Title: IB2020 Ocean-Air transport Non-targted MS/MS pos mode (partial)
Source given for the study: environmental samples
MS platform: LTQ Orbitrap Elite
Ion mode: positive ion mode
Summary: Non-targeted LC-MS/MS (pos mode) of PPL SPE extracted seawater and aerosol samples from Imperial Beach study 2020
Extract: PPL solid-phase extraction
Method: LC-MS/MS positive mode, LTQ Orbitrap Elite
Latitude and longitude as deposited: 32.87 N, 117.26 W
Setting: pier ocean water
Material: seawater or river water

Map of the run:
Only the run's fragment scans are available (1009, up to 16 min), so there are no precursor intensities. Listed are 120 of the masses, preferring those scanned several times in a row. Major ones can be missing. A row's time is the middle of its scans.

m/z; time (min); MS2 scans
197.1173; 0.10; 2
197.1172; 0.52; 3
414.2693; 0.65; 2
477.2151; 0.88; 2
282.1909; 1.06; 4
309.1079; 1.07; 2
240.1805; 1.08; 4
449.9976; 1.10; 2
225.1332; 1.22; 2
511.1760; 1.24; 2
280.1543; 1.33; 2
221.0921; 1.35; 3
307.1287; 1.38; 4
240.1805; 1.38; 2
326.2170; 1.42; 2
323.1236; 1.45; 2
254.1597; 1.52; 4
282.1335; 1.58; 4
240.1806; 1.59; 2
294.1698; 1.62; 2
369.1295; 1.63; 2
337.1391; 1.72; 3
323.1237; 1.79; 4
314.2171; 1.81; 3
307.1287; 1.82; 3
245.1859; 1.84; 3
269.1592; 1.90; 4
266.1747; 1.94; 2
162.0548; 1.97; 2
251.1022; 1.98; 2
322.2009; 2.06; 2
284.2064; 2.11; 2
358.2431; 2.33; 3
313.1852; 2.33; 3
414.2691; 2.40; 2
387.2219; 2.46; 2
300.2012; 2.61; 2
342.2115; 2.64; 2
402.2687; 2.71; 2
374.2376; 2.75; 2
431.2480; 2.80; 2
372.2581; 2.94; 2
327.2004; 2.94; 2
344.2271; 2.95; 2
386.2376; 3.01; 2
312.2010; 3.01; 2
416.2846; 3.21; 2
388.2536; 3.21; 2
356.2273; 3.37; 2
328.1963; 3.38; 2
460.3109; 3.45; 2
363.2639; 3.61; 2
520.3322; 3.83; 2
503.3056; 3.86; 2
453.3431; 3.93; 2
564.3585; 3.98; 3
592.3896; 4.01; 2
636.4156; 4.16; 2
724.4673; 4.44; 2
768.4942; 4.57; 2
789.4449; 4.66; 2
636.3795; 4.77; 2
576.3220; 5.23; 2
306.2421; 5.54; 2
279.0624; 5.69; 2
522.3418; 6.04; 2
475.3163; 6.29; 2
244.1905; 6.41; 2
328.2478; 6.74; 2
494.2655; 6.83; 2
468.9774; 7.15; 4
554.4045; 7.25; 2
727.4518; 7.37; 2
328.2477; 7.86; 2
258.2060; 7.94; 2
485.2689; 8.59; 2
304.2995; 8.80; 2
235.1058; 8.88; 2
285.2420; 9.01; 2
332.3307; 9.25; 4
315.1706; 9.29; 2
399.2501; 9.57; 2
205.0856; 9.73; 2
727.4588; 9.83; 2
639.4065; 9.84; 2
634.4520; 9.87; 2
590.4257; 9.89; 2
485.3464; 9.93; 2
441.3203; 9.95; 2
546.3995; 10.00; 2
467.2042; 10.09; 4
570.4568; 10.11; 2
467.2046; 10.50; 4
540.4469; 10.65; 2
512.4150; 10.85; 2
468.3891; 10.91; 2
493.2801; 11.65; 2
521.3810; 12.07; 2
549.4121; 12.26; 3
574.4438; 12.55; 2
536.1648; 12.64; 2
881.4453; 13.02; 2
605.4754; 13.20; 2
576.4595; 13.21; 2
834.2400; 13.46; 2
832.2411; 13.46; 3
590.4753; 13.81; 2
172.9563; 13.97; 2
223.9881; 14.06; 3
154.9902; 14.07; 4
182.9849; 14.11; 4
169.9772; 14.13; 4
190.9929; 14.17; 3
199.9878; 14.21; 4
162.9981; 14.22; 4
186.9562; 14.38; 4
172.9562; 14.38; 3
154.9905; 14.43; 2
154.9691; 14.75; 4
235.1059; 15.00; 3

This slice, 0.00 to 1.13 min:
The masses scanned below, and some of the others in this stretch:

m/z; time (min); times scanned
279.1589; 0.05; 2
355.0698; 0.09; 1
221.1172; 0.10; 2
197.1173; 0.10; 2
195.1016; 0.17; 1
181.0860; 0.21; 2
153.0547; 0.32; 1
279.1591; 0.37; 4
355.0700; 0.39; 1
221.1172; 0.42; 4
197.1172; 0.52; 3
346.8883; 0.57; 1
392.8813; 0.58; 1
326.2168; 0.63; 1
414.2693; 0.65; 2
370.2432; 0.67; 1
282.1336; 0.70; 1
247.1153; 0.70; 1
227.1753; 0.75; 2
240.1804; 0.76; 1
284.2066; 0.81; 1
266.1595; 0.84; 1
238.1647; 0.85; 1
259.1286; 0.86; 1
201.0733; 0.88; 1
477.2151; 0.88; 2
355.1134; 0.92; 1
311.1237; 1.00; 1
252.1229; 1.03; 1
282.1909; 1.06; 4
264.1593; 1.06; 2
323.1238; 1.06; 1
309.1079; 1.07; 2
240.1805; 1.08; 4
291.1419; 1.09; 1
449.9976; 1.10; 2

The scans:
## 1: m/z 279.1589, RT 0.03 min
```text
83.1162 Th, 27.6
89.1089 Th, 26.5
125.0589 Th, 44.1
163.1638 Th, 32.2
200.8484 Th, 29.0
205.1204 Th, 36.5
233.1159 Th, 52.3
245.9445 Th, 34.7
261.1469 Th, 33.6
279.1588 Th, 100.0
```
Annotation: Composition C16H23O4+; not identified further. Estimated probability 0.99.
Structure candidates for C16H22O4 [M+H]+, most likely first:
  3-(2-adamantylidene)-4-ethoxy-4-oxobutanoic acid, CCOC(=O)C(CC(=O)O)=C1C2CC3CC(C2)CC1C3: 0.16
  CCOC(=O)C(C)=C1CC2CC(C1)CC1(C2)OC=CO1: 0.04
  CCCC1=CC=C(C(=O)OCC)C2(O)CCC(=O)C12C: 0.04
  other: 0.76
Peak formulas, by exact mass:
  m/z 125.0589 C7H9O2+
  m/z 205.1204 C13H17O2+ (loss of C3H6O2)
  m/z 233.1159 C14H17O3+ (loss of C2H6O)
  m/z 261.1469 C16H21O3+ (loss of H2O)
  m/z 279.1588 precursor

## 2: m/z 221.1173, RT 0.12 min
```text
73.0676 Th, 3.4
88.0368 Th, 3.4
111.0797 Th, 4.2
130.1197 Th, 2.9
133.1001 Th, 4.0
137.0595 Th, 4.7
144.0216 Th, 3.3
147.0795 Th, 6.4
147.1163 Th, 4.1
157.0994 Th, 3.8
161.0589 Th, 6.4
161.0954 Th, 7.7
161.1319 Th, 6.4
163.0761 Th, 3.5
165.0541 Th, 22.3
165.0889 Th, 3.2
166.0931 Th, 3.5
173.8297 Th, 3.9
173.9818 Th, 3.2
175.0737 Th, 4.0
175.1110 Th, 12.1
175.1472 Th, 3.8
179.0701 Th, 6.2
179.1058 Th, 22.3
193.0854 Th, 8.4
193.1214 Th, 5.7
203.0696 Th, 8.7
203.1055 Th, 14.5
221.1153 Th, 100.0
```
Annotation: Composition C13H17O3+; not identified further. Estimated probability 1.00.
Peak formulas, by exact mass:
  m/z 111.0797 C7H11O+
  m/z 133.1001 C10H13+ (loss of C3H4O3)
  m/z 137.0595 C8H9O2+ (loss of C5H8O)
  m/z 147.0795 C10H11O+ (loss of C3H6O2)
  m/z 147.1163 C11H15+ (loss of C2H2O3)
  m/z 157.0994 C12H13+ (loss of CH2O2 + H2O)
  m/z 161.0589 C10H9O2+ (loss of C3H8O)
  m/z 161.0954 C11H13O+ (loss of C2H4O2)
  m/z 165.0541 C9H9O3+ (loss of C4H8)
  m/z 175.0737 C11H11O2+ (loss of C2H6O)
  m/z 175.1110 C12H15O+ (loss of CH2O2)
  m/z 179.0701 C10H11O3+ (loss of C3H6)
  m/z 179.1058 C11H15O2+ (loss of C2H2O)
  m/z 193.0854 C11H13O3+ (loss of C2H4)
  m/z 193.1214 C12H17O2+ (loss of CO)
  m/z 203.1055 C13H15O2+ (loss of H2O)
  m/z 221.1153 precursor

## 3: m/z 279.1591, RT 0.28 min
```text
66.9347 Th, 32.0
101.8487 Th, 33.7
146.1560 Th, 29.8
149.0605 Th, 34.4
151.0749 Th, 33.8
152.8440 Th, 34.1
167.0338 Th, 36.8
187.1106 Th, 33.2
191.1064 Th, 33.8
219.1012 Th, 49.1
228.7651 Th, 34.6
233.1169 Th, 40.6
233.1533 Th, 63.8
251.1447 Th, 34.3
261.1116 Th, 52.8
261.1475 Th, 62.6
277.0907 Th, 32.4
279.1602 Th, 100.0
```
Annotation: Composition C16H23O4+; not identified further. Estimated probability 0.97.
Peak formulas, by exact mass:
  m/z 151.0749 C9H11O2+
  m/z 167.0338 C8H7O4+
  m/z 187.1106 C13H15O+ (loss of C3H8O3)
  m/z 191.1064 C12H15O2+ (loss of C4H8O2)
  m/z 219.1012 C13H15O3+ (loss of C3H8O)
  m/z 233.1169 C14H17O3+ (loss of C2H6O)
  m/z 233.1533 C15H21O2+ (loss of CH2O2)
  m/z 261.1475 C16H21O3+ (loss of H2O)
  m/z 279.1602 precursor

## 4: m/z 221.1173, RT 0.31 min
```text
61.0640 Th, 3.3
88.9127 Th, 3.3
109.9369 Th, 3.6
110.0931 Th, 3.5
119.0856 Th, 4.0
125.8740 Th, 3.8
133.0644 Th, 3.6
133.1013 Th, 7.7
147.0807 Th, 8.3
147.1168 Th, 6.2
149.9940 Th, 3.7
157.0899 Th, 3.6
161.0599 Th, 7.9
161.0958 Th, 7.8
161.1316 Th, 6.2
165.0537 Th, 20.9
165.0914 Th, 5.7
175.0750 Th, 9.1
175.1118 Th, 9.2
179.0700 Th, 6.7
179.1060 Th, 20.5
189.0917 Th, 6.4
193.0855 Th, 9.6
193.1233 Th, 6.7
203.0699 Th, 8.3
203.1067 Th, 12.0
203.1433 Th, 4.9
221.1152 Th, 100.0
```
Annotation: Composition C13H17O3+; not identified further. Estimated probability 0.99.
Peak formulas, by exact mass:
  m/z 61.0640 C3H9O+
  m/z 119.0856 C9H11+
  m/z 133.0644 C9H9O+ (loss of C4H8O2)
  m/z 133.1013 C10H13+ (loss of C3H4O3)
  m/z 147.1168 C11H15+ (loss of C2H2O3)
  m/z 161.0958 C11H13O+ (loss of C2H4O2)
  m/z 165.0537 C9H9O3+ (loss of C4H8)
  m/z 175.0750 C11H11O2+ (loss of C2H6O)
  m/z 175.1118 C12H15O+ (loss of CH2O2)
  m/z 179.0700 C10H11O3+ (loss of C3H6)
  m/z 179.1060 C11H15O2+ (loss of C2H2O)
  m/z 193.0855 C11H13O3+ (loss of C2H4)
  m/z 221.1152 precursor

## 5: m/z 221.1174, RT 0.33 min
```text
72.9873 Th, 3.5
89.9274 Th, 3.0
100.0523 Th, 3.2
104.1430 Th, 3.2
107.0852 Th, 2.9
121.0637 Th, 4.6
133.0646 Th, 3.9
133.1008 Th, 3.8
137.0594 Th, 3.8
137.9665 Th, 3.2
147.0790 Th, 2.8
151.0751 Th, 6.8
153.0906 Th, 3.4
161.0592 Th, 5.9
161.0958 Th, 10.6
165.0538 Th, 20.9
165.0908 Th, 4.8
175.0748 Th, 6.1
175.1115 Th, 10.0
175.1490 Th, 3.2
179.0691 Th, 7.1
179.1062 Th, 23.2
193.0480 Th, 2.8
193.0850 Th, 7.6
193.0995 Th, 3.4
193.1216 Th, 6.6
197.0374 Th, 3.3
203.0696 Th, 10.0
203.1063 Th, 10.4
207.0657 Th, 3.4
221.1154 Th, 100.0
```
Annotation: Composition C13H17O3+; not identified further. Estimated probability 1.00.
Peak formulas, by exact mass:
  m/z 107.0852 C8H11+
  m/z 121.0637 C8H9O+
  m/z 133.0646 C9H9O+ (loss of C4H8O2)
  m/z 133.1008 C10H13+ (loss of C3H4O3)
  m/z 137.0594 C8H9O2+ (loss of C5H8O)
  m/z 147.0790 C10H11O+ (loss of C3H6O2)
  m/z 151.0751 C9H11O2+ (loss of C4H6O)
  m/z 153.0906 C9H13O2+ (loss of C4H4O)
  m/z 161.0592 C10H9O2+ (loss of C3H8O)
  m/z 161.0958 C11H13O+ (loss of C2H4O2)
  m/z 165.0538 C9H9O3+ (loss of C4H8)
  m/z 165.0908 C10H13O2+ (loss of C3H4O)
  m/z 175.0748 C11H11O2+ (loss of C2H6O)
  m/z 175.1115 C12H15O+ (loss of CH2O2)
  m/z 179.0691 C10H11O3+ (loss of C3H6)
  m/z 179.1062 C11H15O2+ (loss of C2H2O)
  m/z 193.0850 C11H13O3+ (loss of C2H4)
  m/z 193.1216 C12H17O2+ (loss of CO)
  m/z 203.1063 C13H15O2+ (loss of H2O)
  m/z 221.1154 precursor

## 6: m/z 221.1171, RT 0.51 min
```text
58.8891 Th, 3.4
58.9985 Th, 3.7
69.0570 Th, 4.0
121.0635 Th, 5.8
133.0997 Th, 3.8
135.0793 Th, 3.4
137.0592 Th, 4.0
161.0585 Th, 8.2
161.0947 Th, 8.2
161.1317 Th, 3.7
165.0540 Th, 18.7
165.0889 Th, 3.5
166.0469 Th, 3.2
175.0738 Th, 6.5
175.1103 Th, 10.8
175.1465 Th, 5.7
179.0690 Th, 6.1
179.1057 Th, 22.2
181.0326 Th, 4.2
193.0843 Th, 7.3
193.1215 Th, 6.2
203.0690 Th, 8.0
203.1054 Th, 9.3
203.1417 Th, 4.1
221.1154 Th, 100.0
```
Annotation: Composition C13H17O3+; not identified further. Estimated probability 1.00.
Peak formulas, by exact mass:
  m/z 121.0635 C8H9O+
  m/z 133.0997 C10H13+ (loss of C3H4O3)
  m/z 135.0793 C9H11O+ (loss of C4H6O2)
  m/z 137.0592 C8H9O2+ (loss of C5H8O)
  m/z 161.0585 C10H9O2+ (loss of C3H8O)
  m/z 161.0947 C11H13O+ (loss of C2H4O2)
  m/z 165.0540 C9H9O3+ (loss of C4H8)
  m/z 175.0738 C11H11O2+ (loss of C2H6O)
  m/z 175.1103 C12H15O+ (loss of CH2O2)
  m/z 179.0690 C10H11O3+ (loss of C3H6)
  m/z 179.1057 C11H15O2+ (loss of C2H2O)
  m/z 193.0843 C11H13O3+ (loss of C2H4)
  m/z 193.1215 C12H17O2+ (loss of CO)
  m/z 203.1054 C13H15O2+ (loss of H2O)
  m/z 221.1154 precursor

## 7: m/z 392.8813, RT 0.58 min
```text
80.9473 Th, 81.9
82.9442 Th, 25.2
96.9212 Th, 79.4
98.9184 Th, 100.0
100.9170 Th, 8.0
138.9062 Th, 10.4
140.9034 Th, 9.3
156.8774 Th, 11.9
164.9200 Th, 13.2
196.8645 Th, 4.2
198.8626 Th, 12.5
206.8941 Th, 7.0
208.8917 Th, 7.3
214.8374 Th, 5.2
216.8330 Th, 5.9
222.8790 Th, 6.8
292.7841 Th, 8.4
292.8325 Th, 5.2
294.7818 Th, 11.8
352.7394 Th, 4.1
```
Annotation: Likely inorganic or metal-containing ion. Estimated probability 0.80.

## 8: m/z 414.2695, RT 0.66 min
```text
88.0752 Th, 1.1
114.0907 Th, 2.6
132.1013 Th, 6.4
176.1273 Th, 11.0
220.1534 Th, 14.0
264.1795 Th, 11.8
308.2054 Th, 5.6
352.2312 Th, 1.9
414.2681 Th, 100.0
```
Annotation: Best ion formula, uncertain: C18H40NO9+. Estimated probability 0.82.
Peak formulas, by exact mass:
  m/z 88.0752 C4H10NO+
  m/z 114.0907 C6H12NO+
  m/z 132.1013 C6H14NO2+
  m/z 176.1273 C8H18NO3+
  m/z 220.1534 C10H22NO4+
  m/z 264.1795 C12H26NO5+
  m/z 308.2054 C14H30NO6+
  m/z 352.2312 C16H34NO7+ (loss of C2H6O2)
  m/z 414.2681 precursor

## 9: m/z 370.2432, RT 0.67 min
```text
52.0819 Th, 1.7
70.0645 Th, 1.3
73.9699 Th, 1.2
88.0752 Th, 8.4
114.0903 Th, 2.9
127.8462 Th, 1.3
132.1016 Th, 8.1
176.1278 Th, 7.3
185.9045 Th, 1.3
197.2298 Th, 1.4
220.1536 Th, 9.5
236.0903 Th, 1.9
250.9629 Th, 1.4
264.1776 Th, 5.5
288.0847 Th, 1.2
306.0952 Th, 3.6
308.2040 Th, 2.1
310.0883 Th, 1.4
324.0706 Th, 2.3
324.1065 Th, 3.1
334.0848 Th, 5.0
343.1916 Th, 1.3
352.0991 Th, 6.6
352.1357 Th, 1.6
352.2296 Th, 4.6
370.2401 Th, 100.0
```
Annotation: Likely formula C16H35NO8 ([M+H]+, ion C16H36NO8+).

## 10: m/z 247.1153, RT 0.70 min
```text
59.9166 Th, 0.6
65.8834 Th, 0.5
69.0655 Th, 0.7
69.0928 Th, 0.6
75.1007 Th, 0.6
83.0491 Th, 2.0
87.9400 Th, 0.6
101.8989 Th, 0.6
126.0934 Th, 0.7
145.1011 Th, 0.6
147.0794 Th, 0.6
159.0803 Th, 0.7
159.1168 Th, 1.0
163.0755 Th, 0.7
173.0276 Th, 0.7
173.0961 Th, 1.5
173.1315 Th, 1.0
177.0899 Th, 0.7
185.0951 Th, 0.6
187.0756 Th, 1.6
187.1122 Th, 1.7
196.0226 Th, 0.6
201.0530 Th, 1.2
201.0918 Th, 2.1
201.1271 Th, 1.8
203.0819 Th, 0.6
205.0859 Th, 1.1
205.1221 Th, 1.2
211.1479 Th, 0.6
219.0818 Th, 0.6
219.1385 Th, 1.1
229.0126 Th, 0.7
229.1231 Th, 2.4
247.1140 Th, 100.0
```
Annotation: By mass alone: 173.1315 C13H17+, 83.0491 C5H7O+. No formula scored well. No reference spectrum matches.

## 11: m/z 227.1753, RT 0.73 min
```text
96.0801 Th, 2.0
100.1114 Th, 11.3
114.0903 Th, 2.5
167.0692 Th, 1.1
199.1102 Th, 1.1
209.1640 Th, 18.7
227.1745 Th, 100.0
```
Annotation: Composition C12H23N2O2+; not identified further. Estimated probability 0.99.
Peak formulas, by exact mass:
  m/z 96.0801 C6H10N+
  m/z 100.1114 C6H14N+
  m/z 114.0903 C6H12NO+
  m/z 209.1640 C12H21N2O+ (loss of H2O)
  m/z 227.1745 precursor

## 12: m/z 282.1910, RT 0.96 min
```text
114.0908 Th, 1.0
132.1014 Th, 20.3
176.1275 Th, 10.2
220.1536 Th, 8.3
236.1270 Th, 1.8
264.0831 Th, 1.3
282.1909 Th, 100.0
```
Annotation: Likely formula C12H27NO6 ([M+H]+, ion C12H28NO6+). Estimated probability 0.97.
Peak formulas, by exact mass:
  m/z 114.0908 C6H12NO+
  m/z 132.1014 C6H14NO2+
  m/z 176.1275 C8H18NO3+
  m/z 220.1536 C10H22NO4+ (loss of C2H6O2)
  m/z 282.1909 precursor

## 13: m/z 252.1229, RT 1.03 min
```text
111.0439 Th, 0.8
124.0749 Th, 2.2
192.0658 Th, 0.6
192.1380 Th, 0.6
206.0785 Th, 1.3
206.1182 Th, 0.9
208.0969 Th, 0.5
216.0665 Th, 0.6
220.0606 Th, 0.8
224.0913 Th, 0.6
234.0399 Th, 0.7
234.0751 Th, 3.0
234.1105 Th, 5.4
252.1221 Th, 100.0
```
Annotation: Likely formula C13H17NO4 ([M+H]+, ion C13H18NO4+). Estimated probability 0.89.
Peak formulas, by exact mass:
  m/z 111.0439 C6H7O2+
  m/z 124.0749 C7H10NO+
  m/z 224.0913 C11H14NO4+ (loss of C2H4)
  m/z 234.1105 C13H16NO3+ (loss of H2O)
  m/z 252.1221 precursor

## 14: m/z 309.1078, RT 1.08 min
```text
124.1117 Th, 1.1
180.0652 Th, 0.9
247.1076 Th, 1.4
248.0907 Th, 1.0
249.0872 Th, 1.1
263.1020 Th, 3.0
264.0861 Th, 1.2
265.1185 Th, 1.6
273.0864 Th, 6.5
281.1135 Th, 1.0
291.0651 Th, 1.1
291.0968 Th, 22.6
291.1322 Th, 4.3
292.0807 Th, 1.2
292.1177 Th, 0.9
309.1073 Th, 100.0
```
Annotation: Composition C14H17N2O6+; not identified further. Estimated probability 1.00.
Structure candidates, most likely first:
  Indicaxanthin, O=C([O-])C1=CC(=CC=[N+]2CCCC2C(=O)O)CC(C(=O)O)N1 as [M+H]+: 0.21
  O=C(O)C1=NC(C(=O)O)CC(C=CNC(CCCO)C(=O)O)=C1 as [M+H-H2O]+: 0.04
  other: 0.75
Peak formulas, by exact mass:
  m/z 124.1117 C8H14N+
  m/z 180.0652 C9H10NO3+
  m/z 248.0907 C13H14NO4+ (loss of CH3NO2)
  m/z 263.1020 C13H15N2O4+ (loss of CH2O2)
  m/z 264.0861 C13H14NO5+ (loss of CH3NO)
  m/z 273.0864 C14H13N2O4+ (loss of 2 H2O)
  m/z 291.0968 C14H15N2O5+ (loss of H2O)
  m/z 292.0807 C14H14NO6+ (loss of NH3)
  m/z 309.1073 precursor

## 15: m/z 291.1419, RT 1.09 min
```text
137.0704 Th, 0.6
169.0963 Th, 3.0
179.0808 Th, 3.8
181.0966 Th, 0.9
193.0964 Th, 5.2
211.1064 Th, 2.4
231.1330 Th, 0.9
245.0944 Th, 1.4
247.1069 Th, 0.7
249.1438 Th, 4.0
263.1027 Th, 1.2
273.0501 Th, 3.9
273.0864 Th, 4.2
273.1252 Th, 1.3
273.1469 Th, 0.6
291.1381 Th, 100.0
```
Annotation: By mass alone: 169.0963 C8H13N2O2+, 137.0704 C7H9N2O+. No formula scored well. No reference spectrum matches.

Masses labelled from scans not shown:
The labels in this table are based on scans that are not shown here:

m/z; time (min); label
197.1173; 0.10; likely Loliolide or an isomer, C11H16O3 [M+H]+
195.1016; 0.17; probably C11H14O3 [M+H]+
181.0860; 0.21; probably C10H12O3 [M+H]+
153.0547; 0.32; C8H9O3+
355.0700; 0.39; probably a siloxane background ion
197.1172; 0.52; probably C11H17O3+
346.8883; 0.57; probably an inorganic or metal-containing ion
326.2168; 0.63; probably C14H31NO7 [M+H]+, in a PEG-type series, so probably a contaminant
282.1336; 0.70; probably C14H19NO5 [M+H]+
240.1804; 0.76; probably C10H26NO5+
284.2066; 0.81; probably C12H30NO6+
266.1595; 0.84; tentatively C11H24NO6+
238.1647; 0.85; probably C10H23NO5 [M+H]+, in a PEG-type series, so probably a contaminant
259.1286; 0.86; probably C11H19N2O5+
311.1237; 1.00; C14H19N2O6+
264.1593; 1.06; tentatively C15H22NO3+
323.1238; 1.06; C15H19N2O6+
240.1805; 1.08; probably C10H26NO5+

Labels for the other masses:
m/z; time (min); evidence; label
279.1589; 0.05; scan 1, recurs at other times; C16H23O4+ (perhaps background, or a peak's tail)
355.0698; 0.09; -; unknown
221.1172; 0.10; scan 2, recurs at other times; C13H17O3+ (perhaps background, or a peak's tail)
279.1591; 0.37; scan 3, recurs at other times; C16H23O4+ (perhaps background, or a peak's tail)
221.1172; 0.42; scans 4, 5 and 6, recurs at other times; C13H17O3+ (perhaps background, or a peak's tail)
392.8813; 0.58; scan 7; probably an inorganic or metal-containing ion
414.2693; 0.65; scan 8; tentatively C18H40NO9+, in a PEG-type series, so probably a contaminant
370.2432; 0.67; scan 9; probably C16H35NO8 [M+H]+, in a PEG-type series, so probably a contaminant
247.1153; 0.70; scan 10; unknown
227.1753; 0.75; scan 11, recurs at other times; C12H23N2O2+ (perhaps background, or a peak's tail)
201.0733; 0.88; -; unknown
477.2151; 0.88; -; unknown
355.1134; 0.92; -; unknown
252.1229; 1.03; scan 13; probably C13H17NO4 [M+H]+
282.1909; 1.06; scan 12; probably C12H27NO6 [M+H]+, in a PEG-type series, so probably a contaminant
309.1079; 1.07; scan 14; C14H17N2O6+
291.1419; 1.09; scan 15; unknown
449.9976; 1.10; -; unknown